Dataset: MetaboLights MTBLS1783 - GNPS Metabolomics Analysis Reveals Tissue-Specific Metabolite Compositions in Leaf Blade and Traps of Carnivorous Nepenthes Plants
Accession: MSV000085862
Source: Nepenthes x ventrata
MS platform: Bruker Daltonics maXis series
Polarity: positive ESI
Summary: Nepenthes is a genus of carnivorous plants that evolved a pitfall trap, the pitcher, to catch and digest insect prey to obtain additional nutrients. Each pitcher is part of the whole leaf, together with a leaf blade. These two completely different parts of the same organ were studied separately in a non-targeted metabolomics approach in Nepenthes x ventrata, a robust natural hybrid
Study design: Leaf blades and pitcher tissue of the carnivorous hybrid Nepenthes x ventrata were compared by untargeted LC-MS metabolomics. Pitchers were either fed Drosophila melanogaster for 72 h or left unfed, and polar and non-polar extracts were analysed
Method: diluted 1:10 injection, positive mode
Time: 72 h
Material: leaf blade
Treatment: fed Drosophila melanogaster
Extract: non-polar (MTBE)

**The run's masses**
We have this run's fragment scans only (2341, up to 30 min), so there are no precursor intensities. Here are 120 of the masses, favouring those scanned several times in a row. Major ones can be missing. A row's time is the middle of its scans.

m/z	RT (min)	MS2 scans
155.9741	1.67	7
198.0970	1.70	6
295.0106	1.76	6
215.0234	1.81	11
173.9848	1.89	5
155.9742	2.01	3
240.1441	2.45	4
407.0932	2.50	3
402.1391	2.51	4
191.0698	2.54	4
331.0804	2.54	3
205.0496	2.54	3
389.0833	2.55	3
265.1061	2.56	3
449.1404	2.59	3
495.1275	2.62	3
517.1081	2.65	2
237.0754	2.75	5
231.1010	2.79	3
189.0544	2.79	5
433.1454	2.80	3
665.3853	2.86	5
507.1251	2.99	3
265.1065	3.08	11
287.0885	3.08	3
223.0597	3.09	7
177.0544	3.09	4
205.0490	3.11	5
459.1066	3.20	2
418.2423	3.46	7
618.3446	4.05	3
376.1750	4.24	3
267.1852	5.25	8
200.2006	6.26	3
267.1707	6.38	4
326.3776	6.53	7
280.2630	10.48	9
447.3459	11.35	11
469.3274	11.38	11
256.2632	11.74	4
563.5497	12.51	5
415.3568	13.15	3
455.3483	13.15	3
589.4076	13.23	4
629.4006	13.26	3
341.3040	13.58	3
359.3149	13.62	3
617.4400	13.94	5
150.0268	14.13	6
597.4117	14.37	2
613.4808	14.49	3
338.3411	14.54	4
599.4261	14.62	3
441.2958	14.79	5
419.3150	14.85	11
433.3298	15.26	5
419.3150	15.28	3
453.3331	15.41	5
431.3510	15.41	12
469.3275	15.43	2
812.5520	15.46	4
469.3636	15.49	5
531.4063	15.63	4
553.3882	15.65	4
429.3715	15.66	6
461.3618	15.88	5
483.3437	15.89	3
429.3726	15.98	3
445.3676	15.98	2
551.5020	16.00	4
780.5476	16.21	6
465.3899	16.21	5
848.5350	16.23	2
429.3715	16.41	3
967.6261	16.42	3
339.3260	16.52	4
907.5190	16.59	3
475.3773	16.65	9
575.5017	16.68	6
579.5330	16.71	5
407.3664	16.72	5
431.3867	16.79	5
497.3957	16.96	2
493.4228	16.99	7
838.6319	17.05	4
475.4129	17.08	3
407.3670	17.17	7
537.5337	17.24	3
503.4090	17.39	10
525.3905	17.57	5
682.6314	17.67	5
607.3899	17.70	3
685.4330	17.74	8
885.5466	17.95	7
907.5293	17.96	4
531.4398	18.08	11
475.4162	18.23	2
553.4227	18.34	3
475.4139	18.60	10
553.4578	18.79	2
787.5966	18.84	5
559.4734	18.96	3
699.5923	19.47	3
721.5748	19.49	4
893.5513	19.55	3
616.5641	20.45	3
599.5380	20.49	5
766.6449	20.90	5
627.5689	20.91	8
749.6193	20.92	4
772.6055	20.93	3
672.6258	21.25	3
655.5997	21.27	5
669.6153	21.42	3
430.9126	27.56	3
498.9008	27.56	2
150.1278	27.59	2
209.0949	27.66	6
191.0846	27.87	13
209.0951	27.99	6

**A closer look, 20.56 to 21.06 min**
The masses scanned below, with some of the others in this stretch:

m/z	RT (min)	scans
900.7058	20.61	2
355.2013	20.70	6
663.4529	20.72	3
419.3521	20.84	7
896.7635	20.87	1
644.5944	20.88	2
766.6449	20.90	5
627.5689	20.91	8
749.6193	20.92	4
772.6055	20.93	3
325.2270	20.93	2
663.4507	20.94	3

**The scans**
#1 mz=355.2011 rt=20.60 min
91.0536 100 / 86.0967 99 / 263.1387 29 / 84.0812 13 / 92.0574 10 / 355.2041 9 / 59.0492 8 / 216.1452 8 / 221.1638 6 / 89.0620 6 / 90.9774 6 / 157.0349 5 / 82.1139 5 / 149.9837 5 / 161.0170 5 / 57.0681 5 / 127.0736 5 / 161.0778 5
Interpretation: Ranked ion formulas (unconfirmed): C21H27N2O3+, score 0.54. Top candidate: [M+H]+ of C21H26N2O3. Under C21H27N2O3+: fragment formulas: 263.1387 C14H19N2O3+, 221.1638 C13H21N2O+, 91.0536 C7H7+, 86.0967 C5H12N+, 84.0812 C5H10N+, 59.0492 C3H7O+.

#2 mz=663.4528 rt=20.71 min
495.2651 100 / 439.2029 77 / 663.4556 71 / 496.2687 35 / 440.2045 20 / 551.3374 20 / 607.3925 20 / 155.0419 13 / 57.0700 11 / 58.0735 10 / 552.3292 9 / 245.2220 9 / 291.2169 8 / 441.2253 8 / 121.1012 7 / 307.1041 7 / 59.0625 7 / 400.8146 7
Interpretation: Ion C42H64O4P+, likely [M+H]+ of C42H63O4P; structure open. Likely class: Organic phosphoric acids and derivatives.
Fragment ions: 663.4556: C42H64O4P+ precursor; 607.3925: C38H56O4P+; 495.2651: C30H40O4P+; 439.2029: C26H32O4P+; 121.1012: C9H13+; 57.0700: C4H9+
Candidates for C42H63O4P [M+H]+, with the chance of each: Tris(2,4-di-tert-butylphenyl)phosphate, CC(C)(C)c1ccc(OP(=O)(Oc2ccc(C(C)(C)C)cc2C(C)(C)C)Oc2ccc(C(C)(C)C)cc2C(C)(C)C)c(C(C)(C)C)c1 (0.14); tris(2,6-ditert-butylphenyl) phosphate, CC(C)(C)c1cccc(C(C)(C)C)c1OP(=O)(Oc1c(C(C)(C)C)cccc1C(C)(C)C)Oc1c(C(C)(C)C)cccc1C(C)(C)C (0.03); something else (0.83)

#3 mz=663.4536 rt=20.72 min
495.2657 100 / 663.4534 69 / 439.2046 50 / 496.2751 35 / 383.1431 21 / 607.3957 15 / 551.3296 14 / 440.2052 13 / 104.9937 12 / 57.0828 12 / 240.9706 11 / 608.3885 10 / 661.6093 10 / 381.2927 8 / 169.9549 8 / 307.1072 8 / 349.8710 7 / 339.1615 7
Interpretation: Composition C42H64O4P+; not identified further.

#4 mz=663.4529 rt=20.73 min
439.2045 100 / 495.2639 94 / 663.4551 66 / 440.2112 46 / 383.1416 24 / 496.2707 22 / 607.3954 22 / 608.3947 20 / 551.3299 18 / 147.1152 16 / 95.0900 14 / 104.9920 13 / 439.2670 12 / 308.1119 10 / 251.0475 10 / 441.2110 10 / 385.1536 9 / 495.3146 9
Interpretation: Tentative composition C42H64O4P+.

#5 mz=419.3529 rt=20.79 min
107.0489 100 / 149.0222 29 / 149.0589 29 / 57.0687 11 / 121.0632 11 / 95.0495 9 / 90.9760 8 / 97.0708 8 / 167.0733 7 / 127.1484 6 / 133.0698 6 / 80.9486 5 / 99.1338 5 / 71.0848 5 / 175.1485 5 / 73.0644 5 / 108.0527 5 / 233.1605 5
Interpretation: Ion C27H47O3+, likely [M+H]+ of C27H46O3; structure open. This scan alone may not settle the call.
Fragment ions: 175.1485: C13H19+; 149.0589: C9H9O2+; 127.1484: C9H19+; 107.0489: C7H7O+; 95.0495: C6H7O+; 73.0644: C4H9O+; 71.0848: C5H11+
Candidates for C27H46O3 [M+H]+, with the chance of each: octadecyl 3-(4-hydroxyphenyl)propanoate, CCCCCCCCCCCCCCCCCCOC(=O)CCc1ccc(O)cc1 (0.26); something else (0.74)

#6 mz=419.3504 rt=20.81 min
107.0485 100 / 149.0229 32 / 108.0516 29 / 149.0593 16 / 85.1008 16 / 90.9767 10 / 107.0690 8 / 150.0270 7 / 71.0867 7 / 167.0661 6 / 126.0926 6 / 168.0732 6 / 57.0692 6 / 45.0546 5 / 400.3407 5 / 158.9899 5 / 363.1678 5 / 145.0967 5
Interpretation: Ion C27H47O3+, likely [M+H]+ of C27H46O3; structure open. This scan alone may not settle the call.
Fragment ions: 149.0593: C9H9O2+; 107.0485: C7H7O+; 85.1008: C6H13+; 57.0692: C4H9+
Candidates for C27H46O3 [M+H]+, with the chance of each: octadecyl 3-(4-hydroxyphenyl)propanoate, CCCCCCCCCCCCCCCCCCOC(=O)CCc1ccc(O)cc1 (0.30); 3-(4-octadecoxyphenyl)propanoic acid, CCCCCCCCCCCCCCCCCCOc1ccc(CCC(=O)O)cc1 (0.03); something else (0.67)

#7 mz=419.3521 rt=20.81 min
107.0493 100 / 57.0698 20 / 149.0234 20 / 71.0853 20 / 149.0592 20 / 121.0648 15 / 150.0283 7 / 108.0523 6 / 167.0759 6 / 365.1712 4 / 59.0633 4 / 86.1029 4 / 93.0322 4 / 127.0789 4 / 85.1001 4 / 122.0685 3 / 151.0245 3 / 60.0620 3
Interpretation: Ion C27H47O3+, likely [M+H]+ of C27H46O3; structure open. Likely class: Fatty Acyls.
Fragment ions: 149.0592: C9H9O2+; 121.0648: C8H9O+; 107.0493: C7H7O+; 71.0853: C5H11+; 57.0698: C4H9+
Candidates for C27H46O3 [M+H]+, with the chance of each: octadecyl 3-(4-hydroxyphenyl)propanoate, CCCCCCCCCCCCCCCCCCOC(=O)CCc1ccc(O)cc1 (0.29); something else (0.71)

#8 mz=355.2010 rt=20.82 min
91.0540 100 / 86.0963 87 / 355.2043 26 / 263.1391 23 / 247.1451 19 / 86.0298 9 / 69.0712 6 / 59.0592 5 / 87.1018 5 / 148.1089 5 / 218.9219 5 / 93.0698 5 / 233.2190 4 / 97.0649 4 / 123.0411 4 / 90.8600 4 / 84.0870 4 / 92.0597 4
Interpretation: Ranked ion formulas (unconfirmed): C21H27N2O3+, score 0.64. Top candidate: [M+H]+ of C21H26N2O3. Under C21H27N2O3+: fragments: 263.1391 C14H19N2O3+, 97.0649 C6H9O+, 93.0698 C7H9+, 91.0540 C7H7+, 86.0963 C5H12N+.

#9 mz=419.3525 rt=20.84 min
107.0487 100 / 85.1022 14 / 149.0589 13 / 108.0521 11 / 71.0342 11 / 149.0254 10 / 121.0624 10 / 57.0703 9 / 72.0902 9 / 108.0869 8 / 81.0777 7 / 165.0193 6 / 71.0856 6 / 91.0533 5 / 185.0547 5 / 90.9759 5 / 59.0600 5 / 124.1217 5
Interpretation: Ion C27H47O3+, likely [M+H]+ of C27H46O3; structure open. This scan alone may not settle the call.
Fragment ions: 149.0589: C9H9O2+; 107.0487: C7H7O+; 91.0533: C7H7+; 71.0856: C5H11+; 57.0703: C4H9+
Candidates for C27H46O3 [M+H]+, with the chance of each: octadecyl 3-(4-hydroxyphenyl)propanoate, CCCCCCCCCCCCCCCCCCOC(=O)CCc1ccc(O)cc1 (0.24); 3-(4-octadecoxyphenyl)propanoic acid, CCCCCCCCCCCCCCCCCCOc1ccc(CCC(=O)O)cc1 (0.03); something else (0.73)

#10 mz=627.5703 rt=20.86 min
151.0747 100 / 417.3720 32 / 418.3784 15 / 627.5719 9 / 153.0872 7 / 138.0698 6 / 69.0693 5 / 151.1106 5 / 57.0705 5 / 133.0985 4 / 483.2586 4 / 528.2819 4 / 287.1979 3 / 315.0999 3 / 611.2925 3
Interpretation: Ion C42H75O3+, likely [M+H]+ of C42H74O3; structure open. This scan alone may not settle the call.
Fragment ions: 627.5719: C42H75O3+ precursor; 418.3784: C28H50O2+•; 417.3720: C28H49O2+; 151.1106: C10H15O+; 151.0747: C9H11O2+; 69.0693: C5H9+; 57.0705: C4H9+
Candidates for C42H74O3 [M+H]+, with the chance of each: CCCCCCCCCCCCCC(=O)Oc1cc2c(c(C)c1C)OC(C)(CCCC(C)CCCC(C)CCCC(C)C)CC2 (in silico) (0.11); something else (0.89)

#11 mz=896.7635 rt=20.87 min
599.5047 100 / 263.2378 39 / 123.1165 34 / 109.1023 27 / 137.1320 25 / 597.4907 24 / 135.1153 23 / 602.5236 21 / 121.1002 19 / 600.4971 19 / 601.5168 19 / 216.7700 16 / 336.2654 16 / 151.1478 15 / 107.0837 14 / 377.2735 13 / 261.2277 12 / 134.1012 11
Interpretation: triacylglycerol; TG 54:6; C57H98O6; [M+NH4]+.
Fragment ions: 601.5168: C39H69O4+; 600.4971: C38H66NO4+; 599.5047: C39H67O4+; 336.2654: C21H36O3+•; 151.1478: C11H19+; 137.1320: C10H17+; 123.1165: C9H15+; 121.1002: C9H13+

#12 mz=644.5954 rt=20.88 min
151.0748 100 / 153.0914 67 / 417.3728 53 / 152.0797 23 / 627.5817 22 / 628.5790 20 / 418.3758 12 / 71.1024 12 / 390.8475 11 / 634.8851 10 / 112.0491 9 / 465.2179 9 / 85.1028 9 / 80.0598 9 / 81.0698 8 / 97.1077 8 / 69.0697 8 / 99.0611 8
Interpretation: Elutes with scan 10, and together they fit one molecule, C42H74O3, as [M+H]+ there and [M+NH4]+ here. That would make the ion C42H78NO3+.
Fragment ions: 628.5790: C42H76O3+•; 417.3728: C28H49O2+; 153.0914: C9H13O2+; 151.0748: C9H11O2+; 81.0698: C6H9+; 69.0697: C5H9+
Candidates for C42H74O3 [M+NH4]+, with the chance of each: CCCCCCCCCCCCCCCC(=O)Oc1ccc2c(c1)CCC(C)(CCCC(C)CCCC(C)CCCC(C)C)O2 (0.14); something else (0.86)

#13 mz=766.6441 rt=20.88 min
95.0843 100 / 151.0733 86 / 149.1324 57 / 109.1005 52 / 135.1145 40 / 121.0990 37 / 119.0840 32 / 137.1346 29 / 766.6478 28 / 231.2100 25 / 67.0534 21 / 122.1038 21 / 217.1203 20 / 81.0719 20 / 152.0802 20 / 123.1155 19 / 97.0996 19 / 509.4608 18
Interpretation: Tentative composition C53H84NO2+. This scan alone may not settle the call.

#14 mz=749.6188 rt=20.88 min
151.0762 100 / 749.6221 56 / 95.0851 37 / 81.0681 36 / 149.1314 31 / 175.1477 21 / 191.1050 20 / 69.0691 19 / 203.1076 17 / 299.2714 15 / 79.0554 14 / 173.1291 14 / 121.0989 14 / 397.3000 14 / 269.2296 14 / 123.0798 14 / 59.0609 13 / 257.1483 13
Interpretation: Tentative composition C53H81O2+. This scan alone may not settle the call.

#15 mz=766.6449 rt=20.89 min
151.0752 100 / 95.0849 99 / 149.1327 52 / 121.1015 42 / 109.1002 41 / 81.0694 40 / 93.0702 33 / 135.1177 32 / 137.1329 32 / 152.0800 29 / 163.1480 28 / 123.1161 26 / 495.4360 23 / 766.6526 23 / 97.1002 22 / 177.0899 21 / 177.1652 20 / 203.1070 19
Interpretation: [M+NH4]+ of C53H80O2; best candidate, uncertain: Plastoquinone, CC(C)=CCCC(C)=CCCC(C)=CCCC(C)=CCCC(C)=CCCC(C)=CCCC(C)=CCCC(C)=CCCC(C)=CCC1=CC(=O)C(C)=C(C)C1=O. Likely class: Prenol lipids.
Fragment ions: 766.6526: C53H84NO2+ precursor; 203.1070: C13H15O2+; 177.0899: C11H13O2+; 163.1480: C12H19+; 151.0752: C9H11O2+; 149.1327: C11H17+; 137.1329: C10H17+; 123.1161: C9H15+; 121.1015: C9H13+; 109.1002: C8H13+; 97.1002: C7H13+; 95.0849: C7H11+; 93.0702: C7H9+; 81.0694: C6H9+
Candidates for C53H80O2 [M+NH4]+, with the chance of each: Plastoquinone, CC(C)=CCCC(C)=CCCC(C)=CCCC(C)=CCCC(C)=CCCC(C)=CCCC(C)=CCCC(C)=CCCC(C)=CCC1=CC(=O)C(C)=C(C)C1=O (0.63); something else (0.37)

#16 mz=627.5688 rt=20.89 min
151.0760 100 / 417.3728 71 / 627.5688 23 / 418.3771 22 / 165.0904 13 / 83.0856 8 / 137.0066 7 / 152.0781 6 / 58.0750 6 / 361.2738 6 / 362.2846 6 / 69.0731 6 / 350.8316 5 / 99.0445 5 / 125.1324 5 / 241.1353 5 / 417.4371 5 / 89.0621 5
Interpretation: Tentative composition C42H75O3+.
Fragment ions: 627.5688: C42H75O3+ precursor; 417.3728: C28H49O2+; 361.2738: C23H37O3+; 165.0904: C10H13O2+; 151.0760: C9H11O2+; 125.1324: C9H17+; 99.0445: C5H7O2+; 83.0856: C6H11+

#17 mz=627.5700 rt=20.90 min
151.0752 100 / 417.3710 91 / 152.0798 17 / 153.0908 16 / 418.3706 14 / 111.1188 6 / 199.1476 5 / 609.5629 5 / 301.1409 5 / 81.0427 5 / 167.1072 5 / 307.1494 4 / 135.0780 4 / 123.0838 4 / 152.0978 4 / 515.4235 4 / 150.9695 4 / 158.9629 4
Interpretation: Ion C42H75O3+, likely [M+H]+ of C42H74O3; structure open.
Fragment ions: 417.3710: C28H49O2+; 199.1476: C15H19+; 167.1072: C10H15O2+; 153.0908: C9H13O2+; 151.0752: C9H11O2+
Candidates for C42H74O3 [M+H]+, with the chance of each: CCCCCCCCCCCCCC(=O)Oc1cc2c(c(C)c1C)OC(C)(CCCC(C)CCCC(C)CCCC(C)C)CC2 (in silico) (0.12); something else (0.88)

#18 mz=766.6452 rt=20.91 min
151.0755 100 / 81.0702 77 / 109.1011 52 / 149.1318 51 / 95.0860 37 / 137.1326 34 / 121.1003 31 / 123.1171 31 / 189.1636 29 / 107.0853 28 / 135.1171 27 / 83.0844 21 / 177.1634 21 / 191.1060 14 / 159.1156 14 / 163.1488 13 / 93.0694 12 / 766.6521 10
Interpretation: [M+NH4]+ of C53H80O2; best candidate, uncertain: Plastoquinone, CC(C)=CCCC(C)=CCCC(C)=CCCC(C)=CCCC(C)=CCCC(C)=CCCC(C)=CCCC(C)=CCCC(C)=CCC1=CC(=O)C(C)=C(C)C1=O.
Fragment ions: 766.6521: C53H84NO2+ precursor; 191.1060: C12H15O2+; 189.1636: C14H21+; 177.1634: C13H21+; 163.1488: C12H19+; 151.0755: C9H11O2+; 149.1318: C11H17+; 137.1326: C10H17+; 135.1171: C10H15+; 123.1171: C9H15+; 121.1003: C9H13+; 109.1011: C8H13+; 107.0853: C8H11+; 95.0860: C7H11+; 93.0694: C7H9+; 81.0702: C6H9+
Candidates for C53H80O2 [M+NH4]+, with the chance of each: Plastoquinone, CC(C)=CCCC(C)=CCCC(C)=CCCC(C)=CCCC(C)=CCCC(C)=CCCC(C)=CCCC(C)=CCCC(C)=CCC1=CC(=O)C(C)=C(C)C1=O (0.65); something else (0.35)

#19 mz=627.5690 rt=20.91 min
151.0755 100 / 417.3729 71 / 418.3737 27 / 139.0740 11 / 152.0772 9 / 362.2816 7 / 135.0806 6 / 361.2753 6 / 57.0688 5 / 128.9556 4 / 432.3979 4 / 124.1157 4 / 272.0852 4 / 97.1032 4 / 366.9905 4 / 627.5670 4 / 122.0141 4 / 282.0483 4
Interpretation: Tentative composition C42H75O3+.
Fragment ions: 627.5670: C42H75O3+ precursor; 417.3729: C28H49O2+; 151.0755: C9H11O2+; 135.0806: C9H11O+; 57.0688: C4H9+

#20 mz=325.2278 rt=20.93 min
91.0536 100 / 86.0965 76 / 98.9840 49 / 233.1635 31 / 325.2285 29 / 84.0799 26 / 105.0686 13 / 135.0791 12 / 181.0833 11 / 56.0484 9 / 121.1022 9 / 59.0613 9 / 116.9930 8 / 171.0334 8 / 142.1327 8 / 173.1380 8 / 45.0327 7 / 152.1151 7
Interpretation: Likely Denatonium, CC[N+](CC)(CC(=O)Nc1c(C)cccc1C)Cc1ccccc1 (C21H29N2O, [M]+).
Fragment ions: 325.2285: C21H29N2O+ precursor; 233.1635: C14H21N2O+; 91.0536: C7H7+ benzyl/tropylium; 86.0965: C5H12N+; 84.0799: C5H10N+; 45.0327: C2H5O+
Candidates for C21H29N2O [M]+, with the chance of each: Denatonium, CC[N+](CC)(CC(=O)Nc1c(C)cccc1C)Cc1ccccc1 (0.85); something else (0.15)

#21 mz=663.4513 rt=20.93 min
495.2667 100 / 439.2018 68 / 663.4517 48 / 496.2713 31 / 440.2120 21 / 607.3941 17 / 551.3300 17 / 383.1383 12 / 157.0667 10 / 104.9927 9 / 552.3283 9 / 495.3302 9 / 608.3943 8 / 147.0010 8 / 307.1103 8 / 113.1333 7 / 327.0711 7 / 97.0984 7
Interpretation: [M+H]+ of C42H63O4P; a weak lead is Tris(2,4-di-tert-butylphenyl)phosphate, CC(C)(C)c1ccc(OP(=O)(Oc2ccc(C(C)(C)C)cc2C(C)(C)C)Oc2ccc(C(C)(C)C)cc2C(C)(C)C)c(C(C)(C)C)c1 or something close to it.
Fragment ions: 663.4517: C42H64O4P+ precursor; 495.2667: C30H40O4P+; 440.2120: C26H33O4P+•; 439.2018: C26H32O4P+; 307.1103: C23H15O+; 113.1333: C8H17+
Candidates for C42H63O4P [M+H]+, with the chance of each: Tris(2,4-di-tert-butylphenyl)phosphate, CC(C)(C)c1ccc(OP(=O)(Oc2ccc(C(C)(C)C)cc2C(C)(C)C)Oc2ccc(C(C)(C)C)cc2C(C)(C)C)c(C(C)(C)C)c1 (0.22); something else (0.78)

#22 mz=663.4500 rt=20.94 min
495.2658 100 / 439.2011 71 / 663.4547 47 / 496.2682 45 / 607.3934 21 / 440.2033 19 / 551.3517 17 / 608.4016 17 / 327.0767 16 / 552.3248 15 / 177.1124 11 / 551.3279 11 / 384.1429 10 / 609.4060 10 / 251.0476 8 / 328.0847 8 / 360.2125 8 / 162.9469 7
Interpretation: Likely Tris(2,4-di-tert-butylphenyl)phosphate, CC(C)(C)c1ccc(OP(=O)(Oc2ccc(C(C)(C)C)cc2C(C)(C)C)Oc2ccc(C(C)(C)C)cc2C(C)(C)C)c(C(C)(C)C)c1 (C42H63O4P, [M+H]+). Likely class: Organic phosphoric acids and derivatives.
Fragment ions: 663.4547: C42H64O4P+ precursor; 609.4060: C38H58O4P+; 551.3279: C34H48O4P+; 495.2658: C30H40O4P+; 439.2011: C26H32O4P+; 327.0767: C18H16O4P+
Candidates for C42H63O4P [M+H]+, with the chance of each: Tris(2,4-di-tert-butylphenyl)phosphate, CC(C)(C)c1ccc(OP(=O)(Oc2ccc(C(C)(C)C)cc2C(C)(C)C)Oc2ccc(C(C)(C)C)cc2C(C)(C)C)c(C(C)(C)C)c1 (0.80); something else (0.20)

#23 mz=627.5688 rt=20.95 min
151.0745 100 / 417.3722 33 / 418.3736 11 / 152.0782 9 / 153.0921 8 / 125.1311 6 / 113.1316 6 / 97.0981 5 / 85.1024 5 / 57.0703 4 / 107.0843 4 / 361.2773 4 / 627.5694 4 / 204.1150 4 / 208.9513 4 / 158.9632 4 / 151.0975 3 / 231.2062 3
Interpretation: Tentative composition C42H75O3+.
Fragment ions: 627.5694: C42H75O3+ precursor; 417.3722: C28H49O2+; 151.0745: C9H11O2+; 113.1316: C8H17+; 57.0703: C4H9+

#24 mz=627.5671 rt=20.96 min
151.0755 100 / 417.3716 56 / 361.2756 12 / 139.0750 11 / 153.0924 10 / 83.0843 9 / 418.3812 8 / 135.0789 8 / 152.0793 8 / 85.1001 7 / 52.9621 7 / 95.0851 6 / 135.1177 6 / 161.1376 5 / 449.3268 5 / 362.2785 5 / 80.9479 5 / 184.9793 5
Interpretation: Ion C42H75O3+, likely [M+H]+ of C42H74O3; structure open. This scan alone may not settle the call.
Fragment ions: 417.3716: C28H49O2+; 151.0755: C9H11O2+; 139.0750: C8H11O2+; 95.0851: C7H11+; 85.1001: C6H13+
Candidates for C42H74O3 [M+H]+, with the chance of each: CCCCCCCCCCCCCC(=O)Oc1cc2c(c(C)c1C)OC(C)(CCCC(C)CCCC(C)CCCC(C)C)CC2 (in silico) (0.11); something else (0.89)

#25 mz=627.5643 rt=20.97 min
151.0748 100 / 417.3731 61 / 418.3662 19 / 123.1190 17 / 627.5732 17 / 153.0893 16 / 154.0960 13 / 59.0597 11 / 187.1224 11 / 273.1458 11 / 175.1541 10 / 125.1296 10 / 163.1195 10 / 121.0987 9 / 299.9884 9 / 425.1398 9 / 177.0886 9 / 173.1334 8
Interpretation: Fragments with one fitting formula: 59.0597 C2H7N2+. Ranked ion formulas (unconfirmed): C37H75N2O5+, score 0.09.

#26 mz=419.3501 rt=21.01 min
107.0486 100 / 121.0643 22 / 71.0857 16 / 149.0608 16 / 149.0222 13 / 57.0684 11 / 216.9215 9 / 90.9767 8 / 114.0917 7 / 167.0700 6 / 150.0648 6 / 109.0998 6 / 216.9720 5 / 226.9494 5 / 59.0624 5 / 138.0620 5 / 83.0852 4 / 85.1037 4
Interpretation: Ion C27H47O3+, likely [M+H]+ of C27H46O3; structure open. This scan alone may not settle the call.
Fragment ions: 167.0700: C9H11O3+; 121.0643: C8H9O+; 107.0486: C7H7O+; 83.0852: C6H11+; 71.0857: C5H11+
Candidates for C27H46O3 [M+H]+, with the chance of each: octadecyl 3-(4-hydroxyphenyl)propanoate, CCCCCCCCCCCCCCCCCCOC(=O)CCc1ccc(O)cc1 (0.29); something else (0.71)

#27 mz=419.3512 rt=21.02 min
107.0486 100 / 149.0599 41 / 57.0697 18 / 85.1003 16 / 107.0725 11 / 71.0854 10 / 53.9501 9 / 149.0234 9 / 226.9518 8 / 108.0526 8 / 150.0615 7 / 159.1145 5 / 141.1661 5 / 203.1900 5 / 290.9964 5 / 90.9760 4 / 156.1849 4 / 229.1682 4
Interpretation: Ion C27H47O3+, likely [M+H]+ of C27H46O3; structure open. This scan alone may not settle the call.
Fragment ions: 149.0599: C9H9O2+; 107.0486: C7H7O+; 85.1003: C6H13+; 71.0854: C5H11+; 57.0697: C4H9+
Candidates for C27H46O3 [M+H]+, with the chance of each: octadecyl 3-(4-hydroxyphenyl)propanoate, CCCCCCCCCCCCCCCCCCOC(=O)CCc1ccc(O)cc1 (0.30); 3-(4-octadecoxyphenyl)propanoic acid, CCCCCCCCCCCCCCCCCCOc1ccc(CCC(=O)O)cc1 (0.03); something else (0.67)

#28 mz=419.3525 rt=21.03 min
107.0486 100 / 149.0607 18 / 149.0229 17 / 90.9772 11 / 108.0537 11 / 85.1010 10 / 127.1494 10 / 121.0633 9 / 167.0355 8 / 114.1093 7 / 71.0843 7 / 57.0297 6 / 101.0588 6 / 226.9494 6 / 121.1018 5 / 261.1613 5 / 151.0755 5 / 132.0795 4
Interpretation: Ion C27H47O3+, likely [M+H]+ of C27H46O3; structure open. This scan alone may not settle the call.
Fragment ions: 151.0755: C9H11O2+; 121.1018: C9H13+; 107.0486: C7H7O+; 101.0588: C5H9O2+; 85.1010: C6H13+
Candidates for C27H46O3 [M+H]+, with the chance of each: octadecyl 3-(4-hydroxyphenyl)propanoate, CCCCCCCCCCCCCCCCCCOC(=O)CCc1ccc(O)cc1 (0.27); 3-(4-octadecoxyphenyl)propanoic acid, CCCCCCCCCCCCCCCCCCOc1ccc(CCC(=O)O)cc1 (0.03); something else (0.70)

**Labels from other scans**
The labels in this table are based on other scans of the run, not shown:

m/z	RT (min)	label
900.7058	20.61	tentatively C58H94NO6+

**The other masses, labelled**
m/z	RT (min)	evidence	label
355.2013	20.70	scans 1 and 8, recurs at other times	unlabelled (perhaps background, or a peak's tail)
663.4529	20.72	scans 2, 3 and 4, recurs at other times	probably C42H63O4P [M+H]+ (perhaps background, or a peak's tail)
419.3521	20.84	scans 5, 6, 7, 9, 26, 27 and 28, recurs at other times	probably C27H46O3 [M+H]+ (perhaps background, or a peak's tail)
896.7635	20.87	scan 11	TG 54:6, C57H98O6 [M+NH4]+
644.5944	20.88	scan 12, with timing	probably [M+NH4]+ of the molecule that gives 627.5689 (C42H74O3)
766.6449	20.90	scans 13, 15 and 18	tentatively Plastoquinone, C53H80O2 [M+NH4]+
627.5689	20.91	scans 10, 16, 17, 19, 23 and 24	probably C42H74O3 [M+H]+
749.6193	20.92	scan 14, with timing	probably [M+H]+ of the molecule that gives 766.6449 (tentatively Plastoquinone)
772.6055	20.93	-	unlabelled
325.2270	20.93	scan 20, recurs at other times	likely Denatonium, C21H29N2O [M]+, usually a lab contaminant (perhaps background, or a peak's tail)
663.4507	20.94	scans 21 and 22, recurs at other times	likely Tris(2,4-di-tert-butylphenyl)phosphate, C42H63O4P [M+H]+, usually a lab contaminant (perhaps background, or a peak's tail)

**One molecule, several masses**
- At 20.90 min, 2 masses probably come from one molecule, tentatively Plastoquinone (C53H80O2): 766.6449 [M+NH4]+ and 749.6193 [M+H]+.
- At 20.91 min, 2 masses probably come from one molecule, C42H74O3: 627.5689 [M+H]+ and 644.5944 [M+NH4]+.